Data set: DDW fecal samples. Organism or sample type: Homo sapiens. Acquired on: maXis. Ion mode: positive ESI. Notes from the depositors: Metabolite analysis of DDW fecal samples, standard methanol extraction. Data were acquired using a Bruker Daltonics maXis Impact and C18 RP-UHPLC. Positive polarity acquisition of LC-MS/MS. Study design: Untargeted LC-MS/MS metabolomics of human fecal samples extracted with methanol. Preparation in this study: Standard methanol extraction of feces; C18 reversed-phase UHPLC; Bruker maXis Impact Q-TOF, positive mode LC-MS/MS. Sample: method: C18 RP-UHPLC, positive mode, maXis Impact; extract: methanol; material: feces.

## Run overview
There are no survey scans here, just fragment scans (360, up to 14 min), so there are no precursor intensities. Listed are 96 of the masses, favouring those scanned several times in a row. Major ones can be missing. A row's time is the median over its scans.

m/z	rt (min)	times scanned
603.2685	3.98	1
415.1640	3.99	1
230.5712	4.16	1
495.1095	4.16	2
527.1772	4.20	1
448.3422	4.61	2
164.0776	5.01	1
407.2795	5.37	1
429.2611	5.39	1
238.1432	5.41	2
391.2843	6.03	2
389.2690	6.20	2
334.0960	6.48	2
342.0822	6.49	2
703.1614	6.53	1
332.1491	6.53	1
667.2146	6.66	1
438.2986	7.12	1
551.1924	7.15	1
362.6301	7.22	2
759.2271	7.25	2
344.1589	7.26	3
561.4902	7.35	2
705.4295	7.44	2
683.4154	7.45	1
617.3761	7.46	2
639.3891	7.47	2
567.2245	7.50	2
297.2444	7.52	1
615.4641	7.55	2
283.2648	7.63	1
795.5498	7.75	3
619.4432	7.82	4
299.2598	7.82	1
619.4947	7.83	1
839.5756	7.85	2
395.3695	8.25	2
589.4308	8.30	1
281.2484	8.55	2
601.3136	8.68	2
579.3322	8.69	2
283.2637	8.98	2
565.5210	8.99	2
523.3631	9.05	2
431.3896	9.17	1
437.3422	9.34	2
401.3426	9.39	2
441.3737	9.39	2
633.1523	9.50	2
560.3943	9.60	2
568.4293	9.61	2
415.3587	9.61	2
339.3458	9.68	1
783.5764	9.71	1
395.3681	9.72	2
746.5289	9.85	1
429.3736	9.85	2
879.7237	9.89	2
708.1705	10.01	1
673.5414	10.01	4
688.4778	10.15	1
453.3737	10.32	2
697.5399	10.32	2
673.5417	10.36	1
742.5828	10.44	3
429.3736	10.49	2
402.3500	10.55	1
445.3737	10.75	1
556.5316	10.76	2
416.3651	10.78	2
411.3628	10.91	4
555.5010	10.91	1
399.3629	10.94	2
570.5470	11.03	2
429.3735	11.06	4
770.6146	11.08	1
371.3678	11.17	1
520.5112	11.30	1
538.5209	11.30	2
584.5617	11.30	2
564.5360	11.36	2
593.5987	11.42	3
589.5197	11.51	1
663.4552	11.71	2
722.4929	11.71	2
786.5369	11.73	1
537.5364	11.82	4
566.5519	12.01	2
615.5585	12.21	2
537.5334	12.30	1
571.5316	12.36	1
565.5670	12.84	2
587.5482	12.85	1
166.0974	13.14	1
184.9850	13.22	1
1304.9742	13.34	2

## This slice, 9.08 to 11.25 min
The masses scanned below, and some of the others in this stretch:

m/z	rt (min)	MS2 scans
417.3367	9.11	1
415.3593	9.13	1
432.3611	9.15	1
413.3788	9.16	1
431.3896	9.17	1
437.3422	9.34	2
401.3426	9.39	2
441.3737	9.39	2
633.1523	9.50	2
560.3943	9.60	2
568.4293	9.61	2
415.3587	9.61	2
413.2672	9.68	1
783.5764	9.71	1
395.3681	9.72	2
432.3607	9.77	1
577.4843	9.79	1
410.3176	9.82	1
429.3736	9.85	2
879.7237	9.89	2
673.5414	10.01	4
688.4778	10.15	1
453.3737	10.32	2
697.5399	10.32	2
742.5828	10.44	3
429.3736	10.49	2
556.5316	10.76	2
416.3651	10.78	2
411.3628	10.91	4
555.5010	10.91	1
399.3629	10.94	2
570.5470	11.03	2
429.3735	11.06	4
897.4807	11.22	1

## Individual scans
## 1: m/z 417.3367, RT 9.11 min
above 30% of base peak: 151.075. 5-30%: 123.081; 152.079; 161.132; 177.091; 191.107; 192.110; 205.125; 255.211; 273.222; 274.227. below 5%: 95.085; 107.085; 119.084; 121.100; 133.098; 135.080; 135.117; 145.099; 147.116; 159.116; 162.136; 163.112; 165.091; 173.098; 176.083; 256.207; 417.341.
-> Ion formula probably C27H45O3+. This spectrum alone may not be enough to confirm it.
Fragment ions: 123.081: C8H11O+; 151.075: C9H11O2+; 161.132: C12H17+; 177.091: C11H13O2+; 191.107: C12H15O2+; 255.211: C19H27+ (loss of C8H18O3); 273.222: C19H29O+ (loss of C8H16O2); 417.341: C27H45O3+ (precursor)

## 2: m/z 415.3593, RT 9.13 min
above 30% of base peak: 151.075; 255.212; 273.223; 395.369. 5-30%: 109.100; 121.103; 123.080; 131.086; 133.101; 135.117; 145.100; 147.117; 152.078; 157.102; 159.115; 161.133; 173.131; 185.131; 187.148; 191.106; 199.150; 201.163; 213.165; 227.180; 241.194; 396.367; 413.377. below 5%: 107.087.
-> Ion formula probably C28H47O2+.
Fragment ions: 123.080: C8H11O+; 131.086: C10H11+; 133.101: C10H13+; 135.117: C10H15+; 145.100: C11H13+; 147.117: C11H15+; 151.075: C9H11O2+; 157.102: C12H13+; 161.133: C12H17+; 187.148: C14H19+; 191.106: C12H15O2+; 201.163: C15H21+; 213.165: C16H21+; 227.180: C17H23+ (loss of C11H24O2); 241.194: C18H25+ (loss of C10H22O2)
Possible structures for C28H46O2 [M+H]+ (probability): Cholesterol Formate, CC(C)CCCC(C)C1CCC2C3CC=C4CC(OC=O)CCC4(C)C3CCC12C, p=0.27; CC(=O)OC1CCC2(C)C(=CCC3C2CCC2(C)C(CCCCC(C)C)CCC32)C1, p=0.04; CC(C)C(C)C=CC(C)C1CCC2C3CC(=O)C4CC(O)CCC4(C)C3CCC12C, p=0.04; none of these, p=0.65

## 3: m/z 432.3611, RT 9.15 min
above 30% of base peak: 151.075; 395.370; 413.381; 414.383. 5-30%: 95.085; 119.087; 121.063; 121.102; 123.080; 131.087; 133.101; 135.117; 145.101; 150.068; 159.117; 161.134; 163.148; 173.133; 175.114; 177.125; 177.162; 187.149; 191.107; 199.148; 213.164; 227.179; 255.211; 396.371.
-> By mass alone: 173.133 C13H17+, 163.148 C12H19+, 159.117 C12H15+, 145.101 C11H13+, 135.117 C10H15+, 133.101 C10H13+, 121.102 C9H13+, 95.085 C7H11+.

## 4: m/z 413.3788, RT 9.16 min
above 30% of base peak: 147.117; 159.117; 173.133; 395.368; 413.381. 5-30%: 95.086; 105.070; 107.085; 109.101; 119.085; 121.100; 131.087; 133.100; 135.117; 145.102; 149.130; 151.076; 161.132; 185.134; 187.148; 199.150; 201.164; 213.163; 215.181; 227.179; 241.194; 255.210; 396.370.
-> Formula candidates: C29H49O+, score 0.96. If C29H49O+: peaks explained: 395.368 C29H47+, 255.210 C19H27+, 241.194 C18H25+, 227.179 C17H23+, 213.163 C16H21+, 201.164 C15H21+, 187.148 C14H19+, 173.133 C13H17+, 161.132 C12H17+, 159.117 C12H15+, 147.117 C11H15+, 145.102 C11H13+, 135.117 C10H15+, 133.100 C10H13+, 121.100 C9H13+, 119.085 C9H11+, 109.101 C8H13+, 107.085 C8H11+, 105.070 C8H9+, 95.086 C7H11+. Mass differences fit H2O to 395.368.

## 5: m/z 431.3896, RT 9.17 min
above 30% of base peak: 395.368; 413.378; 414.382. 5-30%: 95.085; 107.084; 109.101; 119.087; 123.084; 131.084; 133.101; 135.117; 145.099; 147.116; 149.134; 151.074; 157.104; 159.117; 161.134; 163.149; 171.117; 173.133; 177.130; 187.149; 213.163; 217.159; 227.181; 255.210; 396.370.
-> Ion C29H51O2+, likely [M+H]+ of C29H50O2; structure open. Likely class: Steroids and steroid derivatives.
Fragment ions: 95.085: C7H11+; 109.101: C8H13+; 133.101: C10H13+; 135.117: C10H15+; 151.074: C9H11O2+; 159.117: C12H15+; 171.117: C13H15+; 173.133: C13H17+; 187.149: C14H19+; 217.159: C15H21O+; 395.368: C29H47+ (loss of 2 H2O); 413.378: C29H49O+ (loss of H2O)
Possible structures for C29H50O2 [M+H]+ (probability): CCC(CCC(C)C1CCC2C3CC4OC45CC(O)CCC5(C)C3CCC12C)C(C)C, p=0.09; CCC(CCC(C)C1CCC2C3CC=C4CC(O)CCC4(CO)C3CCC12C)C(C)C, p=0.04; none of these, p=0.87

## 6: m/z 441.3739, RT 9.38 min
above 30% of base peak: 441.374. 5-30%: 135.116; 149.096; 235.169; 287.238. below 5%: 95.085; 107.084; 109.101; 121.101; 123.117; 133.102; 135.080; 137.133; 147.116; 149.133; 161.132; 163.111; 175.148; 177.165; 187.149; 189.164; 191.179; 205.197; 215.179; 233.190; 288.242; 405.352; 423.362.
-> [M+H]+ of C30H48O2, probably 11-oxo-alpha-amyrin, CC1CCC2(C)CCC3(C)C(=CC(=O)C4C5(C)CCC(O)C(C)(C)C5CCC43C)C2C1C. Likely class: Prenol lipids.
Fragment ions: 95.085: C7H11+; 109.101: C8H13+; 121.101: C9H13+; 123.117: C9H15+; 133.102: C10H13+; 135.080: C9H11O+; 135.116: C10H15+; 137.133: C10H17+; 147.116: C11H15+; 149.096: C10H13O+; 149.133: C11H17+; 161.132: C12H17+; 163.111: C11H15O+; 175.148: C13H19+; 177.165: C13H21+; 187.149: C14H19+; 189.164: C14H21+; 191.179: C14H23+; 215.179: C16H23+; 233.190: C16H25O+; 235.169: C15H23O2+; 287.238: C20H31O+ (loss of C10H18O); 405.352: C30H45+ (loss of 2 H2O); 423.362: C30H47O+ (loss of H2O); 441.374: C30H49O2+ (precursor)
Possible structures for C30H48O2 [M+H]+ (probability): 11-oxo-alpha-amyrin, CC1CCC2(C)CCC3(C)C(=CC(=O)C4C5(C)CCC(O)C(C)(C)C5CCC43C)C2C1C, p=0.73; 11-oxo-beta-amyrin, CC1(C)CCC2(C)CCC3(C)C(=CC(=O)C4C5(C)CCC(O)C(C)(C)C5CCC43C)C2C1, p=0.16; none of these, p=0.11

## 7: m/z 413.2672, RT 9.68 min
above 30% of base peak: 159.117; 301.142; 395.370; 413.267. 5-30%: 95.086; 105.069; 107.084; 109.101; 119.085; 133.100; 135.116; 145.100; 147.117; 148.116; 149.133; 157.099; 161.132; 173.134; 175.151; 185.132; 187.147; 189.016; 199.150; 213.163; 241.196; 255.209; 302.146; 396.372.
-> Ion C24H38NaO4+, likely [M+Na]+ of C24H38O4; structure open. Likely class: Steroids and steroid derivatives.
Fragment ions: 95.086: C7H11+; 105.069: C8H9+; 109.101: C8H13+; 119.085: C9H11+; 133.100: C10H13+; 135.116: C10H15+; 147.117: C11H15+; 149.133: C11H17+; 159.117: C12H15+; 161.132: C12H17+; 185.132: C14H17+; 189.016: C8H6NaO4+; 213.163: C16H21+; 241.196: C18H25+ (loss of C6H13NaO4); 301.142: C16H22NaO4+ (loss of C8H16); 413.267: C24H38NaO4+ (precursor)
Possible structures for C24H38O4 [M+Na]+ (probability): Apocholic acid, CC(CCC(=O)O)C1CCC2=C3CCC4CC(O)CCC4(C)C3CC(O)C21C, p=0.34; none of these, p=0.66

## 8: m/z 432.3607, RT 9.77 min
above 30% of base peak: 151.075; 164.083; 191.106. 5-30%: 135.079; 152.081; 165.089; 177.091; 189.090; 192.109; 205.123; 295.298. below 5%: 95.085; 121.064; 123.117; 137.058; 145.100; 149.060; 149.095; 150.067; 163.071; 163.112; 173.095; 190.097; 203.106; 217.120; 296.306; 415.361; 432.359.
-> Formula candidates: C26H46N3O2+, score 0.59. If right, neutral C26H45N3O2, [M+H]+. If C26H46N3O2+: assigned product ions: 205.123 C13H17O2+, 191.106 C12H15O2+, 177.091 C11H13O2+, 164.083 C8H10N3O+, 163.112 C11H15O+, 151.075 C9H11O2+.

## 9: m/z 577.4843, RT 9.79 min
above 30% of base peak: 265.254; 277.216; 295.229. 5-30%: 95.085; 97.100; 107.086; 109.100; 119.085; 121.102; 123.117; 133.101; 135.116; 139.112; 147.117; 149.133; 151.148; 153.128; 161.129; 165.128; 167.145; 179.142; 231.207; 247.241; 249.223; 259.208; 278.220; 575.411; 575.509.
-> Ion formula probably C36H65O5+.
Fragment ions: 95.085: C7H11+; 107.086: C8H11+; 119.085: C9H11+; 121.102: C9H13+; 123.117: C9H15+; 133.101: C10H13+; 135.116: C10H15+; 139.112: C9H15O+; 147.117: C11H15+; 149.133: C11H17+; 151.148: C11H19+; 153.128: C10H17O+; 165.128: C11H17O+; 247.241: C18H31+; 277.216: C18H29O2+

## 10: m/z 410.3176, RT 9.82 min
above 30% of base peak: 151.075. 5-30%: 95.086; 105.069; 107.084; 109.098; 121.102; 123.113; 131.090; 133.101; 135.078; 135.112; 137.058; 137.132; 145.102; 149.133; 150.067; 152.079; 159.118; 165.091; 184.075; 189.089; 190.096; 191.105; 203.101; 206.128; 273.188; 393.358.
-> By mass alone: 165.091 C10H13O2+, 149.133 C11H17+, 137.132 C10H17+, 133.101 C10H13+, 105.069 C8H9+, 95.086 C7H11+.

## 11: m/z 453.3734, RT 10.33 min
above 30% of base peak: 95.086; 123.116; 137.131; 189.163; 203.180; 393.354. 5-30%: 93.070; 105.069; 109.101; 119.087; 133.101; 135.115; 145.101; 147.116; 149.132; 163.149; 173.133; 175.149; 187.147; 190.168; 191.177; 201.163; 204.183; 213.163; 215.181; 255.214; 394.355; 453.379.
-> Composition C31H49O2+; not identified further.

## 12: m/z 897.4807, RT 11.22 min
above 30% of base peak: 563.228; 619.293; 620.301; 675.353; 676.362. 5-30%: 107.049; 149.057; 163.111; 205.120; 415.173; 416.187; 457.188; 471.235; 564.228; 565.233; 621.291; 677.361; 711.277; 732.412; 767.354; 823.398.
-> Ion formula probably C53H69O12+.
Fragment ions: 107.049: C7H7O+; 163.111: C11H15O+; 415.173: C23H27O7+; 457.188: C25H29O8+; 563.228: C32H35O9+; 619.293: C36H43O9+; 621.291: C32H45O12+; 675.353: C40H51O9+; 676.362: C40H52O9+•; 711.277: C41H43O11+ (loss of C12H26O)
Possible structures for C53H68O12 [M+H]+ (probability): CC(C)(C)c1cc(CCC(=O)OCC(COC(=O)CCc2ccc(O)cc2)(COC(=O)CCc2ccc(O)cc2)COC(=O)CCc2cc(C(C)(C)C)c(O)c(C(C)(C)C)c2)ccc1O (in silico), p=0.14; none of these, p=0.86

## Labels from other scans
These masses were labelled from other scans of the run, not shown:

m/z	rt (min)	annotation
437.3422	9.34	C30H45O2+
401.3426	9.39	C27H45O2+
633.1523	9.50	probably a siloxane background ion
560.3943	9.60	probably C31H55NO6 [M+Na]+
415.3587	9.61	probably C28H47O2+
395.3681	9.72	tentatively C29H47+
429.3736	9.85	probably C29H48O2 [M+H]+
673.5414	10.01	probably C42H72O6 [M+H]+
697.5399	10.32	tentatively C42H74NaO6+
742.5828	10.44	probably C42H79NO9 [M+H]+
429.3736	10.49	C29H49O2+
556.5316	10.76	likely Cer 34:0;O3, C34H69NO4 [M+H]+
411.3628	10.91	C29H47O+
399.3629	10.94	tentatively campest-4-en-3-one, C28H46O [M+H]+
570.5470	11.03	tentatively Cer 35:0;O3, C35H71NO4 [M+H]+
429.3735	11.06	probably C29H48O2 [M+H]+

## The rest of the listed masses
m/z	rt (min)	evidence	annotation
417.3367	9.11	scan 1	tentatively C27H45O3+
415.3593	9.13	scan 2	tentatively C28H47O2+
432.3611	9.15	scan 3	not assigned
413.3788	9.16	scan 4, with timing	probably [M+H-H2O]+ of the molecule that gives 431.3896 (C29H50O2)
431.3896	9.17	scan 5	probably C29H50O2 [M+H]+
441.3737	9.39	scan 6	likely 11-oxo-alpha-amyrin, C30H48O2 [M+H]+
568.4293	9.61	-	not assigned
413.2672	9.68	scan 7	probably C24H38O4 [M+Na]+
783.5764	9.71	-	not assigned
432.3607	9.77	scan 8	not assigned
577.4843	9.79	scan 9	tentatively C36H65O5+
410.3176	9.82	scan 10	not assigned
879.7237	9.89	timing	probably [2M+Na]+ of the molecule that gives 429.3736 (C29H48O2)
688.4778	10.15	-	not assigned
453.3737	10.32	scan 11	probably C31H49O2+
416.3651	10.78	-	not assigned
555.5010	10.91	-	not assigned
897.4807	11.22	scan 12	tentatively C53H69O12+

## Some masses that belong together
- At 9.17 min, 2 masses probably come from one molecule, C29H50O2: 431.3896 [M+H]+ and 413.3788 [M+H-H2O]+.
- At 9.85 min, 2 masses probably come from one molecule, C29H48O2: 429.3736 [M+H]+ and 879.7237 [2M+Na]+.